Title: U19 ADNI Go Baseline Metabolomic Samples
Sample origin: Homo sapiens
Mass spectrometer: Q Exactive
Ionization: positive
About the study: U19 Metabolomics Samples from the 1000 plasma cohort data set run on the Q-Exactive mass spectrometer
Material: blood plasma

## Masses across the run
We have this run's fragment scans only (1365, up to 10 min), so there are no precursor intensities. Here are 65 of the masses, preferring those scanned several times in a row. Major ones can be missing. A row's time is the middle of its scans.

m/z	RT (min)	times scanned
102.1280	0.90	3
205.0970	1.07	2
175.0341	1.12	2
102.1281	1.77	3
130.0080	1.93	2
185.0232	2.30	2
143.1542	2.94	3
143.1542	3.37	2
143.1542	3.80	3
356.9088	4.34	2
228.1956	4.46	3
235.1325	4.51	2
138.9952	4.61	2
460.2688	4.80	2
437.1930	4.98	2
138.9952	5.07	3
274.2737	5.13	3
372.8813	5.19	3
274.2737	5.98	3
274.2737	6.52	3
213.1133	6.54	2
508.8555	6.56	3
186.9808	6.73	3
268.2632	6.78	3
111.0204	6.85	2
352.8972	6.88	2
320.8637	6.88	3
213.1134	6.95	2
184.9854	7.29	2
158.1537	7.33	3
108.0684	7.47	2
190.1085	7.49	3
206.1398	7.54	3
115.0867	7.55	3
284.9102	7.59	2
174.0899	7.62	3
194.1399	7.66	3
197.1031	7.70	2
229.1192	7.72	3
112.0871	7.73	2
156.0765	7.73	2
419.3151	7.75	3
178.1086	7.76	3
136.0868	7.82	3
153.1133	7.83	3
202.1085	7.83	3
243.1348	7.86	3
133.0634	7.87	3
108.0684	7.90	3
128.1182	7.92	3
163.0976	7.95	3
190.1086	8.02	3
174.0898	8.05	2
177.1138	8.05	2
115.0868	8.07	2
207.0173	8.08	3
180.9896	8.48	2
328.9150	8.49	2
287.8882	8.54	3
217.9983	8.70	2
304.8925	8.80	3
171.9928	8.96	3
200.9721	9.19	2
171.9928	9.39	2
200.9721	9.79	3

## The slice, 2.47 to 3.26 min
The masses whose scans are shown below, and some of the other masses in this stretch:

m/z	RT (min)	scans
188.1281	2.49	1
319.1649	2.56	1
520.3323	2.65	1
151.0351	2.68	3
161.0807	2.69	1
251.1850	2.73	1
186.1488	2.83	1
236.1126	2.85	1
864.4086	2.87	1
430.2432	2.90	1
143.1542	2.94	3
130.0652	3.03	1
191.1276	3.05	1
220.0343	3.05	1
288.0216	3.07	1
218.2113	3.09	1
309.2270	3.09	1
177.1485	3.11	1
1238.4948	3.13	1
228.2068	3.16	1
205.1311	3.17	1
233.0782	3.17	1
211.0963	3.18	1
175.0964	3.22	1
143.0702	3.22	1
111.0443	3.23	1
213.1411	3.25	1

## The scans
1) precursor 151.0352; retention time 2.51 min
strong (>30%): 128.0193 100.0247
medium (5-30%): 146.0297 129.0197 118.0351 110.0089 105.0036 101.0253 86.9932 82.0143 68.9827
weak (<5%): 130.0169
Reads as magnesium adduct ion (MgC5H7N2O2+).

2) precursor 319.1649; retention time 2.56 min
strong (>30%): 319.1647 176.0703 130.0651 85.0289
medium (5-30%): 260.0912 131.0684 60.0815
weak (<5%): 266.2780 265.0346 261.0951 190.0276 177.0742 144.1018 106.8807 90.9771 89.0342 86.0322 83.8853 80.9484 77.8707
[M+H]+ of C17H22N2O4; best candidate, uncertain: C[N+](C)(C)CC(CC(=O)[O-])OC(=O)Cc1c[nH]c2ccccc12. Likely class: Indoles and derivatives.
Fragment ions: 319.1647 C17H23N2O4+ precursor; 260.0912 C14H14NO4+ (C3H9N lost); 176.0703 C10H10NO2+; 144.1018 C7H14NO2+; 130.0651 C9H8N+; 85.0289 C4H5O2+; 60.0815 C3H10N+
Possible structures for C17H22N2O4 [M+H]+ (probability): C[N+](C)(C)CC(CC(=O)[O-])OC(=O)Cc1c[nH]c2ccccc12, p=62%; not listed, p=38%

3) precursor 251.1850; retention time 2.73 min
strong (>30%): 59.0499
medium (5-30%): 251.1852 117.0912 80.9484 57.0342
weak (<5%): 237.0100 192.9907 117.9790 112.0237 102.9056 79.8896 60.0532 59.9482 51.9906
[M+H]+ of C12H26O5; best candidate, uncertain: Tetrapropylene glycol, CC(O)COC(C)COC(C)COC(C)CO. Likely class: Organooxygen compounds.
Fragment ions: 251.1852 C12H27O5+ precursor; 117.0912 C6H13O2+; 59.0499 C3H7O+; 57.0342 C3H5O+
Possible structures for C12H26O5 [M+H]+ (probability): Tetrapropylene glycol, CC(O)COC(C)COC(C)COC(C)CO, p=50%; CC(O)COC(C)COCC(C)OCC(C)O, p=5%; 1-[2-[2-(2-hydroxypropoxy)propoxy]propoxy]propan-2-ol, CC(O)COCC(C)OCC(C)OCC(C)O, p=5%; CC(O)COCC(C)OC(C)COCC(C)O, p=5%; not listed, p=35%

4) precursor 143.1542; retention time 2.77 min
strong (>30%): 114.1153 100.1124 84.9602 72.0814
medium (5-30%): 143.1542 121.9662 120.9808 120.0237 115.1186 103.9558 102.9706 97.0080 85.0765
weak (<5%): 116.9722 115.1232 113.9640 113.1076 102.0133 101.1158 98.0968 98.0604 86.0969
Likely formula C8H18N2 ([M+H]+, ion C8H19N2+).
Fragment ions: 143.1542 C8H19N2+ precursor; 113.1076 C6H13N2+ (C2H6 lost); 100.1124 C6H14N+ (C2H5N lost); 98.0968 C6H12N+ (C2H7N lost); 85.0765 C4H9N2+ (C4H10 lost); 72.0814 C4H10N+ (C4H9N lost)

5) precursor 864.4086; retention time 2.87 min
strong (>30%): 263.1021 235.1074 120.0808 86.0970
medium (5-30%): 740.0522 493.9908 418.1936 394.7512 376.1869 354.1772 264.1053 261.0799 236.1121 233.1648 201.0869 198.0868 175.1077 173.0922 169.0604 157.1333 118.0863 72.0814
Likely formula C38H57N9O14 ([M+H]+, ion C38H58N9O14+).
Fragment ions: 376.1869 C19H26N3O5+; 354.1772 C15H24N5O5+; 263.1021 C13H15N2O4+; 235.1074 C12H15N2O3+; 233.1648 C14H21N2O+; 201.0869 C8H13N2O4+; 198.0868 C8H12N3O3+; 175.1077 C7H15N2O3+; 173.0922 C7H13N2O3+; 169.0604 C7H9N2O3+; 157.1333 C8H17N2O+; 120.0808 C8H10N+; 118.0863 C5H12NO2+; 86.0970 C5H12N+; 72.0814 C4H10N+
Possible structures for C38H57N9O14 [M+H]+ (probability): CC(C)CC(NC(=O)C(Cc1ccccc1)NC(=O)C(N)CC(=O)O)C(=O)NC(C)C(=O)NC(CCC(=O)O)C(=O)NCC(=O)NCC(=O)NCC(=O)NC(C(=O)O)C(C)C (in silico), p=17%; not listed, p=83%

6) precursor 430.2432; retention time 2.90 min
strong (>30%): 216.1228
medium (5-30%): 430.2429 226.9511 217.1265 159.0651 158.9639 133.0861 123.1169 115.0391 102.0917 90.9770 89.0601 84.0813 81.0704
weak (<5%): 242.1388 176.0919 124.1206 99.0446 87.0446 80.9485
[M+H]+ of C21H35NO8, probably COC(=O)CCC(=O)OCCN1C(C)(C)CC(OC(=O)CCC(=O)OC)CC1(C)C. Likely class: Carboxylic acids and derivatives.
Fragment ions: 430.2429 C21H36NO8+ precursor; 242.1388 C12H20NO4+; 216.1228 C10H18NO4+; 176.0919 C7H14NO4+; 159.0651 C7H11O4+ (piece *CCOC(=O)CCC(=O)OC); 133.0861 C6H13O3+; 123.1169 C9H15+; 115.0391 C5H7O3+ (piece *C(=O)CCC(=O)OC); 102.0917 C5H12NO+; 89.0601 C4H9O2+ (piece *CCC(=O)OC); 84.0813 C5H10N+ tetrahydropyridinium (piperidine type); 81.0704 C6H9+
Possible structures for C21H35NO8 [M+H]+ (probability): COC(=O)CCC(=O)OCCN1C(C)(C)CC(OC(=O)CCC(=O)OC)CC1(C)C, p=76%; not listed, p=24%

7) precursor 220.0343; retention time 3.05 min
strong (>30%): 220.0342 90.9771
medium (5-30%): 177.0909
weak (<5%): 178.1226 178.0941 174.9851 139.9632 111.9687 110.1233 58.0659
Reads as inorganic or metal-containing ion.

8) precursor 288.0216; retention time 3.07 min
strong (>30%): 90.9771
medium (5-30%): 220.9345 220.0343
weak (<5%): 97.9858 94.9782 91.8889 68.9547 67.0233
Reads as inorganic or metal-containing ion.

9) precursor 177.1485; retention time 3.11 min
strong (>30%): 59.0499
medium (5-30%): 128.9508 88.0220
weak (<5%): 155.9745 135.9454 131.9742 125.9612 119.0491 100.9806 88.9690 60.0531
Ion formula probably C9H21O3+. Likely class: Organooxygen compounds.
Fragment ions: 59.0499 C3H7O+

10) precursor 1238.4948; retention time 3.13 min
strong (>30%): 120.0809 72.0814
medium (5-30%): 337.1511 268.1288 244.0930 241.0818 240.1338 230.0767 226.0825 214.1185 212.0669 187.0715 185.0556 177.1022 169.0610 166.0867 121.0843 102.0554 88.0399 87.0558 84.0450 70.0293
Small ions: 169.0610 C7H9N2O3+, 166.0867 C9H12NO2+, 120.0809 C8H10N+, 102.0554 C4H8NO2+. No formula scored well. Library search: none.

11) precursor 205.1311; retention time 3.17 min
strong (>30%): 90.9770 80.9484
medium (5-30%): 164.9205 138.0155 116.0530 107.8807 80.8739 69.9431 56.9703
Ion formula probably C10H18N2NaO+. This ion alone may not settle the call. Much of the strong signal is not assigned to this ion.

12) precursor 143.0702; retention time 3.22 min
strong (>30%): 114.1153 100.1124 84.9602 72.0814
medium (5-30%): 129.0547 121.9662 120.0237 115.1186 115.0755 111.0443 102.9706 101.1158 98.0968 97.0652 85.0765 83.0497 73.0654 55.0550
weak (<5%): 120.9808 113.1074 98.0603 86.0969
Composition C7H11O3+; not identified further. May be an in-source fragment. Much of the strong signal is not assigned to this ion.

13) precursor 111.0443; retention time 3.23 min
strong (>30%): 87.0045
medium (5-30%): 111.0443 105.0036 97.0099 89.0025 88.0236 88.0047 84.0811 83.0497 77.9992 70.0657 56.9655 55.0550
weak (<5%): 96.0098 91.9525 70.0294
Precursor loses CO to 83.0497. No formula scored well. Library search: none.

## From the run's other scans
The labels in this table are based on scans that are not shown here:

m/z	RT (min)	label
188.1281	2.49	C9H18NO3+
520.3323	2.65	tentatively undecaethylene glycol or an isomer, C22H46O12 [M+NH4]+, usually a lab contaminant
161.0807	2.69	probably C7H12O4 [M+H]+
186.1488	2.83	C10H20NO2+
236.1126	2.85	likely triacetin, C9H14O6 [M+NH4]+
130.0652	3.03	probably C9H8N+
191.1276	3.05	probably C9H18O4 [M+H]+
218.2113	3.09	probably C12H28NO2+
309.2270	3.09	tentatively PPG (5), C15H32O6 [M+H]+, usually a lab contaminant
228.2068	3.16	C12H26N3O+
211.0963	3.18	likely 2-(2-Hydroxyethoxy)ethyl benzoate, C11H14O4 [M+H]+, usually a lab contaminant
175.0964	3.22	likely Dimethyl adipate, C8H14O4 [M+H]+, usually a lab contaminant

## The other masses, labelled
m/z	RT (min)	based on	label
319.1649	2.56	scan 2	tentatively C[N+](C)(C)CC(CC(=O)[O-])OC(=O)Cc1c[nH]c2ccccc12, C17H22N2O4 [M+H]+
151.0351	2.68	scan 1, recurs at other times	probably a magnesium adduct ion (perhaps background, or a peak's tail)
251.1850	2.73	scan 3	tentatively Tetrapropylene glycol, C12H26O5 [M+H]+, usually a lab contaminant
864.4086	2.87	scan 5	probably C38H57N9O14 [M+H]+
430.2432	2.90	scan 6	likely COC(=O)CCC(=O)OCCN1C(C)(C)CC(OC(=O)CCC(=O)OC)CC1(C)C, C21H35NO8 [M+H]+, usually a lab contaminant
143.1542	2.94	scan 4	probably C8H18N2 [M+H]+
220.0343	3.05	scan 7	probably an inorganic or metal-containing ion
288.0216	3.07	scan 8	probably an inorganic or metal-containing ion
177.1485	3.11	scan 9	tentatively C9H21O3+
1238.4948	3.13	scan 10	unknown
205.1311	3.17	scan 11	tentatively C10H18N2NaO+ (the spectrum may be mixed)
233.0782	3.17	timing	probably [M+Na]+ of the molecule that gives 211.0963 (likely 2-(2-Hydroxyethoxy)ethyl benzoate), usually a lab contaminant
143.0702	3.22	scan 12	probably C7H11O3+ (the spectrum may be mixed)
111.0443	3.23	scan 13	unknown
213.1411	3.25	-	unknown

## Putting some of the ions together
- At 3.18 min, 2 masses probably come from one molecule, likely 2-(2-Hydroxyethoxy)ethyl benzoate (C11H14O4), usually a lab contaminant: 211.0963 [M+H]+ and 233.0782 [M+Na]+.